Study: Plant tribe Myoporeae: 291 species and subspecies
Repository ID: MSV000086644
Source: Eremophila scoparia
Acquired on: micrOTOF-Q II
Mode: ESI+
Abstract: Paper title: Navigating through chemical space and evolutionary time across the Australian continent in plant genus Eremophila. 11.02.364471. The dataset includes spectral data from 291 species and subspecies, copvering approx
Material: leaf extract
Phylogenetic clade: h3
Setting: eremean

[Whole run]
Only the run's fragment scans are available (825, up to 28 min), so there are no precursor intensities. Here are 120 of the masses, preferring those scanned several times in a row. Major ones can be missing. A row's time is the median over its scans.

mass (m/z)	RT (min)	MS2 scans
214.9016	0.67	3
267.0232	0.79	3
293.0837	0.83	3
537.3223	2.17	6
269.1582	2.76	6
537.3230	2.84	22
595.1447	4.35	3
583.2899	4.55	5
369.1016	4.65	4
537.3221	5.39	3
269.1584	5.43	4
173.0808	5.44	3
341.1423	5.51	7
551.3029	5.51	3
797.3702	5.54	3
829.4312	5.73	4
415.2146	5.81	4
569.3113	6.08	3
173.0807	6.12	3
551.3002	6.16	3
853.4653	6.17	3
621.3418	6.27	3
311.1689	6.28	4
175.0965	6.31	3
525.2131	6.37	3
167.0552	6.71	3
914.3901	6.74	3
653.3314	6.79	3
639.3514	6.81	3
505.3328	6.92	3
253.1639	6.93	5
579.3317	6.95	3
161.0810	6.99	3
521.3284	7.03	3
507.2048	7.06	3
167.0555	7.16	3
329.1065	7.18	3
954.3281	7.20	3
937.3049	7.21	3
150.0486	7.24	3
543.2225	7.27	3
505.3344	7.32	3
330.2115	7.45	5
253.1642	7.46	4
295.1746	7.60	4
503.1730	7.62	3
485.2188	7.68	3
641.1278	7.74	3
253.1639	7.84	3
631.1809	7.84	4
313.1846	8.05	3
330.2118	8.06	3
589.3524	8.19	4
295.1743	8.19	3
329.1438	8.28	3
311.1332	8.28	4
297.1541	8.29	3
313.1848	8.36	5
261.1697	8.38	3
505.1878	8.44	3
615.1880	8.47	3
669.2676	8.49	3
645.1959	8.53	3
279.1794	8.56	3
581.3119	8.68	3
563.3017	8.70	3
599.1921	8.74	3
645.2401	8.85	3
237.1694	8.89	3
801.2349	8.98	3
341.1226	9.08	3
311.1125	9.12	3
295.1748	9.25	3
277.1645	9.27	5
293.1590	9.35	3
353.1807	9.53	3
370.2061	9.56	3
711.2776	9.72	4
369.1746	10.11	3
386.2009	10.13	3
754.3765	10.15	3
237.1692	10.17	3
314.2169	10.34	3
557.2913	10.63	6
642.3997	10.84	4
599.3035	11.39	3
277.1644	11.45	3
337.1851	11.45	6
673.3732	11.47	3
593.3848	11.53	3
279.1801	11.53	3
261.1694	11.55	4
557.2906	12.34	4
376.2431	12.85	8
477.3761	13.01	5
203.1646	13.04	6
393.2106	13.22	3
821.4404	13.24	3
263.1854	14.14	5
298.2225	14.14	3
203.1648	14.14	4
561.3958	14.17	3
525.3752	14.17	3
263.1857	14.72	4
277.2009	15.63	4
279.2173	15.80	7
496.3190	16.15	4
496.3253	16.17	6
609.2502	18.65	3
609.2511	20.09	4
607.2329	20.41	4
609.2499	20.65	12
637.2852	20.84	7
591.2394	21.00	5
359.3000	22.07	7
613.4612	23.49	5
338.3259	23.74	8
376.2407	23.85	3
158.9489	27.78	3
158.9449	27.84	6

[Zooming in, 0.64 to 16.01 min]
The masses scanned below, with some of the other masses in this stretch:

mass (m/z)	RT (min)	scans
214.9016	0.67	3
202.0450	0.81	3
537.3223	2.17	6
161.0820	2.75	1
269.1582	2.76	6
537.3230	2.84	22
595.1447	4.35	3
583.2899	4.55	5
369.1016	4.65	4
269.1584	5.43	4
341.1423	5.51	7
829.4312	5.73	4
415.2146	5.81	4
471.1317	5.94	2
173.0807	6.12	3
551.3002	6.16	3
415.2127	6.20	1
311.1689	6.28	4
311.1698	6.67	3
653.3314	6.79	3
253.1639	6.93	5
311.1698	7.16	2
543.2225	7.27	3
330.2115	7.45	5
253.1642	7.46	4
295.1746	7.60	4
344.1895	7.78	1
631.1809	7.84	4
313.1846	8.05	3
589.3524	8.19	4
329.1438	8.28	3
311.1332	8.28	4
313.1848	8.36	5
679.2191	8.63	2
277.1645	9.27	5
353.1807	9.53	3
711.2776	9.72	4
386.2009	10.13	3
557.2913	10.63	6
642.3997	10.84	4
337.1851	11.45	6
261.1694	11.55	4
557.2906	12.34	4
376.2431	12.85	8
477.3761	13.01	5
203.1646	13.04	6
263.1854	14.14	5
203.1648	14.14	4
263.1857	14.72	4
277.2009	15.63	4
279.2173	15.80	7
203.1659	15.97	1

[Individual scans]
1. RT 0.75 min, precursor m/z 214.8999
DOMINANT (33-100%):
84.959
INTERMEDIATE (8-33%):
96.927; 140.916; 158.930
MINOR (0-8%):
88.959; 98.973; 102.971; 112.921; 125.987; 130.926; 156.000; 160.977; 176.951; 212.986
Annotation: Reads as inorganic or metal-containing ion.

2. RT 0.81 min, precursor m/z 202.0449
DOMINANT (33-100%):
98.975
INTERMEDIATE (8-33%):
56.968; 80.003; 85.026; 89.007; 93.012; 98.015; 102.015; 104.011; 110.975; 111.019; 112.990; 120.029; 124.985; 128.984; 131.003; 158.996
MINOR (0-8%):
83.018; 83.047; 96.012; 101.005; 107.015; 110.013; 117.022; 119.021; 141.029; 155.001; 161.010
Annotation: Probably not a sample metabolite as such: calcium adduct ion, CaC6H14N2OS+.

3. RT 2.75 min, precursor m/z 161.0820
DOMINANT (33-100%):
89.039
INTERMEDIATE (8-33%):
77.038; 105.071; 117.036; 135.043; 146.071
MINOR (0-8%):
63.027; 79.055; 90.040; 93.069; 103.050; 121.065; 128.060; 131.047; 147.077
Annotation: [M+H]+ of C8H8N4, probably hydralazine, NN=c1[nH]ncc2ccccc12. This scan alone may not settle the call.
Fragment ions: 77.038 C6H5+ phenyl; 79.055 C6H7+ (C2H2N4 lost)
Chance of each structure for C8H8N4 [M+H]+: hydralazine, NN=c1[nH]ncc2ccccc12 (0.73); none of these (0.27)

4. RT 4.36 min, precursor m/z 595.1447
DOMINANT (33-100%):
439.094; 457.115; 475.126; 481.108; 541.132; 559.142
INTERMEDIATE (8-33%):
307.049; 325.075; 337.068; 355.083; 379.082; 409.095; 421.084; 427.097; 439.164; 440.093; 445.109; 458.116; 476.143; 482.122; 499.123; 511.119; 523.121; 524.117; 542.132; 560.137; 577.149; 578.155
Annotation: Ion formula probably C30H27O13+.
Fragment ions: 325.075 C11H17O11+; 337.068 C19H13O6+; 379.082 C21H15O7+; 457.115 C23H21O10+; 475.126 C23H23O11+; 481.108 C25H21O10+; 499.123 C25H23O11+ (C5H4O2 lost); 511.119 C26H23O11+ (C4H4O2 lost); 523.121 C27H23O11+ (C3H4O2 lost); 541.132 C27H25O12+ (C3H2O lost)

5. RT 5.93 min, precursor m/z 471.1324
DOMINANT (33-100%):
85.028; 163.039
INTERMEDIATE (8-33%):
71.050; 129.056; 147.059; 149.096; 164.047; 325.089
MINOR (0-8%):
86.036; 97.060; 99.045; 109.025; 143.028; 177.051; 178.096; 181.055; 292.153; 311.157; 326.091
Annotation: Reads as metal adduct ion.

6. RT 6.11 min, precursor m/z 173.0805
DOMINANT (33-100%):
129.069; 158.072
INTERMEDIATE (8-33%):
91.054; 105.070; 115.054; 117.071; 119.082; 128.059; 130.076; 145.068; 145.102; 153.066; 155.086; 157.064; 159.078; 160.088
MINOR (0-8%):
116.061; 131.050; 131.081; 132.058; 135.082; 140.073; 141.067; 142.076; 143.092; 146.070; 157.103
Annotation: Ion formula probably C8H13O4+. The call may need more than this one scan. Much of the strong signal is not assigned to this ion.

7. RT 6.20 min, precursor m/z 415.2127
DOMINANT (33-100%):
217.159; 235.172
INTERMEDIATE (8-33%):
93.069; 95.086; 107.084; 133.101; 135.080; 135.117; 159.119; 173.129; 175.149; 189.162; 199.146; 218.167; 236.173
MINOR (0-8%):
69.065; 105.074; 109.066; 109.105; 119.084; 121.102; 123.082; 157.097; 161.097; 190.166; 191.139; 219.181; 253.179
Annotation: Ion formula probably C24H31O6+.
Fragment ions: 93.069 C7H9+; 95.086 C7H11+; 107.084 C8H11+; 109.066 C7H9O+; 119.084 C9H11+; 133.101 C10H13+; 135.080 C9H11O+; 135.117 C10H15+; 161.097 C11H13O+; 175.149 C13H19+; 189.162 C14H21+; 199.146 C15H19+; 217.159 C15H21O+; 253.179 C15H25O3+

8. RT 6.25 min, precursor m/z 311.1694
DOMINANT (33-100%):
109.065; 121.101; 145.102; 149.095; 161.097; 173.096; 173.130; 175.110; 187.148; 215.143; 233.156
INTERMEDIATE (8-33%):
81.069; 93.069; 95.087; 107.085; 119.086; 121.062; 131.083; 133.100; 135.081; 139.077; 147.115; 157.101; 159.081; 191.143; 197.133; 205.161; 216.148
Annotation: Ion formula probably C14H23N4O4+. The call may need more than this one scan.
Fragment ions: 81.069 C6H9+; 93.069 C7H9+; 95.087 C7H11+; 107.085 C8H11+; 109.065 C7H9O+; 119.086 C9H11+; 131.083 C5H11N2O2+; 133.100 C10H13+; 135.081 C9H11O+; 139.077 C8H11O2+; 145.102 C11H13+; 147.115 C6H15N2O2+; 149.095 C10H13O+; 157.101 C12H13+; 159.081 C11H11O+; 161.097 C11H13O+; 173.096 C12H13O+; 173.130 C8H17N2O2+

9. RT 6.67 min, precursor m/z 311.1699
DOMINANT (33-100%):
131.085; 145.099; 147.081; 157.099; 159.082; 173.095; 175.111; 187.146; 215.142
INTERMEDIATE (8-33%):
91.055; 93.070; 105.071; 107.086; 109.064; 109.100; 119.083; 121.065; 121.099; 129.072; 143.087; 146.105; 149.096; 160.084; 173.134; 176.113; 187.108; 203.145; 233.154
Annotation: Ion formula probably C14H23N4O4+. The call may need more than this one scan.
Fragment ions: 91.055 C7H7+; 93.070 C7H9+; 105.071 C8H9+; 107.086 C8H11+; 109.064 C7H9O+; 109.100 C8H13+; 119.083 C4H11N2O2+; 121.065 C8H9O+; 131.085 C10H11+; 143.087 C11H11+; 147.081 C10H11O+; 149.096 C10H13O+; 157.099 C12H13+; 159.082 C11H11O+; 173.095 C12H13O+; 175.111 C12H15O+; 187.108 C8H15N2O3+; 187.146 C9H19N2O2+

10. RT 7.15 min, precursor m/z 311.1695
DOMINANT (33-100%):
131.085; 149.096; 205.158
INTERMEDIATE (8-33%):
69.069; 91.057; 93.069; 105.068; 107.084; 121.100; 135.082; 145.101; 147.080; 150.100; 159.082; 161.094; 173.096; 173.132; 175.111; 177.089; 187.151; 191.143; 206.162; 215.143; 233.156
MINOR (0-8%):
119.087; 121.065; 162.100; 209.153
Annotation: Ion formula probably C14H23N4O4+. The call may need more than this one scan.
Fragment ions: 69.069 C5H9+; 93.069 C7H9+; 105.068 C8H9+; 107.084 C8H11+; 119.087 C9H11+; 121.065 C8H9O+; 131.085 C10H11+; 135.082 C9H11O+; 145.101 C11H13+; 147.080 C10H11O+; 149.096 C10H13O+; 159.082 C11H11O+; 173.096 C12H13O+; 175.111 C12H15O+

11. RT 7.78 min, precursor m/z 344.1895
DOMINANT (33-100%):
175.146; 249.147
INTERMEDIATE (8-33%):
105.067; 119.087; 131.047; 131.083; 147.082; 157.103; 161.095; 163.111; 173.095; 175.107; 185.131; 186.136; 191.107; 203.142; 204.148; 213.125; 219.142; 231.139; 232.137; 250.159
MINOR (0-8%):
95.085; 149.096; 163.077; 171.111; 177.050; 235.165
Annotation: Ion formula probably C13H30NO9+. The call may need more than this one scan. Much of the strong signal is not assigned to this ion.

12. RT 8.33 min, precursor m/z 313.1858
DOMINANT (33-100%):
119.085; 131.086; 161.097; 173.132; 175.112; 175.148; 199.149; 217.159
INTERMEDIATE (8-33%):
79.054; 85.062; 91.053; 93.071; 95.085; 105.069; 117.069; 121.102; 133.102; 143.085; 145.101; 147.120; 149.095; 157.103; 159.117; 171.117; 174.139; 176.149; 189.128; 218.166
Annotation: Ion formula probably C13H29O8+. The call may need more than this one scan. Much of the strong signal is not assigned to this ion.

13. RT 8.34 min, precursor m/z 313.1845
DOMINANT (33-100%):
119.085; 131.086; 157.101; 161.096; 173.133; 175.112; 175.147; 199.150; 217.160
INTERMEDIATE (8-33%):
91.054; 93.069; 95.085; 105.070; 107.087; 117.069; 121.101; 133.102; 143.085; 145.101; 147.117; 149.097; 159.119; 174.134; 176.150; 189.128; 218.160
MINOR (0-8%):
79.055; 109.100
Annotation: Ion formula probably C13H29O8+. The call may need more than this one scan. Much of the strong signal is not assigned to this ion.

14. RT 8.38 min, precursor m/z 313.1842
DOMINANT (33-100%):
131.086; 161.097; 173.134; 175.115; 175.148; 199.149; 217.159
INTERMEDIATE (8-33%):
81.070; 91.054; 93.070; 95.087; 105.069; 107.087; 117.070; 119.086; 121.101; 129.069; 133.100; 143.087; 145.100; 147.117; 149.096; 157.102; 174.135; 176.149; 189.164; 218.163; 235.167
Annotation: Ion formula probably C13H29O8+. The call may need more than this one scan.
Fragment ions: 81.070 C6H9+; 91.054 C7H7+; 93.070 C7H9+; 95.087 C7H11+; 105.069 C8H9+; 107.087 C8H11+; 117.070 C9H9+; 119.086 C9H11+; 129.069 C10H9+; 131.086 C10H11+; 133.100 C10H13+; 143.087 C11H11+; 145.100 C11H13+; 147.117 C11H15+; 149.096 C10H13O+; 157.102 C12H13+; 161.097 C11H13O+

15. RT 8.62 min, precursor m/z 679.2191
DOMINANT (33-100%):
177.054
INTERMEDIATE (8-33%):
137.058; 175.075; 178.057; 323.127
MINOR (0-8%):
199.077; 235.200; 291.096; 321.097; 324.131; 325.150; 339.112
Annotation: Ion formula probably C32H39O16+. Class: Cinnamic acids and derivatives.
Fragment ions: 137.058 C8H9O2+; 175.075 C11H11O2+; 177.054 C10H9O3+; 199.077 C13H11O2+; 321.097 C16H17O7+; 323.127 C20H19O4+

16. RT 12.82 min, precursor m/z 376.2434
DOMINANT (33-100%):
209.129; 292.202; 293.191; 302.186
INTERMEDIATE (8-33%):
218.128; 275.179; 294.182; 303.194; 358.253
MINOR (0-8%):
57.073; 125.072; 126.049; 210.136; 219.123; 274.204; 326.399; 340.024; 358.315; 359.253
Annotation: Ion formula probably C22H34NO4+. This scan alone may not settle the call.
Fragment ions: 274.204 C14H28NO4+; 275.179 C21H23+; 293.191 C21H25O+; 303.194 C19H27O3+ (C3H7NO lost)

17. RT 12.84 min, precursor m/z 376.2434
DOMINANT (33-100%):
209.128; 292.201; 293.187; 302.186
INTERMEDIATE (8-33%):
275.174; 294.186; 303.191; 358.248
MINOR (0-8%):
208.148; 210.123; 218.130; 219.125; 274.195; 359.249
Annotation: Ion formula probably C22H34NO4+. This scan alone may not settle the call.
Fragment ions: 293.187 C21H25O+; 294.186 C20H24NO+

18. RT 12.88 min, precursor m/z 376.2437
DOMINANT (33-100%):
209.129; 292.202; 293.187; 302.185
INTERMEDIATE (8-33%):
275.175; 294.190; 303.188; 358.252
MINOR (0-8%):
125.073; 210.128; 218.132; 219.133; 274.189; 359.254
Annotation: Ion formula probably C22H34NO4+. This scan alone may not settle the call.
Fragment ions: 293.187 C21H25O+

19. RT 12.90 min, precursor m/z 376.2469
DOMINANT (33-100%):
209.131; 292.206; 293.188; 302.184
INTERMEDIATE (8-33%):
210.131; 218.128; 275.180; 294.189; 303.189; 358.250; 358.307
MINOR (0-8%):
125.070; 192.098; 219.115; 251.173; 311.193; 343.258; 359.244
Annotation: Ion formula probably C22H34NO4+. This scan alone may not settle the call.
Fragment ions: 275.180 C21H23+; 292.206 C21H26N+; 293.188 C21H25O+

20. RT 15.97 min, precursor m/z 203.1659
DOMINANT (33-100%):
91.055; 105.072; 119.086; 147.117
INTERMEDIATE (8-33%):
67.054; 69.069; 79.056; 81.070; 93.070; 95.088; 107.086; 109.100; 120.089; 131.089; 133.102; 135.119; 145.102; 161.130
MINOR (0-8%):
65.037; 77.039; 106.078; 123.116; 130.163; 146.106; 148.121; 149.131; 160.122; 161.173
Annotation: Ion formula C11H23O3+; adduct and structure open.
Fragment ions: 65.037 C5H5+; 67.054 C5H7+; 69.069 C5H9+; 77.039 C6H5+; 79.056 C6H7+; 81.070 C6H9+; 91.055 C7H7+; 93.070 C7H9+; 107.086 C8H11+; 109.100 C8H13+; 119.086 C9H11+; 123.116 C9H15+; 133.102 C10H13+; 135.119 C10H15+; 149.131 C11H17+ (3 H2O lost)

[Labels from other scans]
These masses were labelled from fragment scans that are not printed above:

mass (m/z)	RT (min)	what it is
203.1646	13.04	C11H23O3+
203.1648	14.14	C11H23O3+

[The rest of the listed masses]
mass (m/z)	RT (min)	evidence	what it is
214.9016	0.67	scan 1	probably an inorganic or metal-containing ion
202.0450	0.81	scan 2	probably a calcium adduct ion
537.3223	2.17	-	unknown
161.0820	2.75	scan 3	likely hydralazine, C8H8N4 [M+H]+
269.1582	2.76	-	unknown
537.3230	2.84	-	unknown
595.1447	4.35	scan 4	tentatively C30H27O13+
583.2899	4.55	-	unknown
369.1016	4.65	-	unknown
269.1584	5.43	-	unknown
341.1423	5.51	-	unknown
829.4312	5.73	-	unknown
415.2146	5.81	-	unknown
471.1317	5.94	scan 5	probably a metal adduct ion
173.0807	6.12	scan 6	tentatively C8H13O4+ (the spectrum may be mixed)
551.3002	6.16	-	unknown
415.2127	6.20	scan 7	tentatively C24H31O6+
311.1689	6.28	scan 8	tentatively C14H23N4O4+
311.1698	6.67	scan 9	tentatively C14H23N4O4+
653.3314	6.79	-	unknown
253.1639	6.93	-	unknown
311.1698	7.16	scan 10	tentatively C14H23N4O4+
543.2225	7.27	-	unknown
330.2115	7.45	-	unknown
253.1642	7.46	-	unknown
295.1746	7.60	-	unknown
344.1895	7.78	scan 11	tentatively C13H30NO9+ (the spectrum may be mixed)
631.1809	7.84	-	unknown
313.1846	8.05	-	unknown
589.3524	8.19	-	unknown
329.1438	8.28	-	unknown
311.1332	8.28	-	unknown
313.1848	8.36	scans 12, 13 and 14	tentatively C13H29O8+ (the spectrum may be mixed)
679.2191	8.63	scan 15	tentatively C32H39O16+
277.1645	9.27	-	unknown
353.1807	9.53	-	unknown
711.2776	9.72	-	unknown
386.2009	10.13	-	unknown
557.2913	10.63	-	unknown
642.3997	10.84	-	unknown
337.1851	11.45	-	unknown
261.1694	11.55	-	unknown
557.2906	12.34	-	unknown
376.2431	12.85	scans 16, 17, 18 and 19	tentatively C22H34NO4+
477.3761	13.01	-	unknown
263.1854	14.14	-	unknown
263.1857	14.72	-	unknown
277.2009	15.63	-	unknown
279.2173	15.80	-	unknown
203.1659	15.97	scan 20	C11H23O3+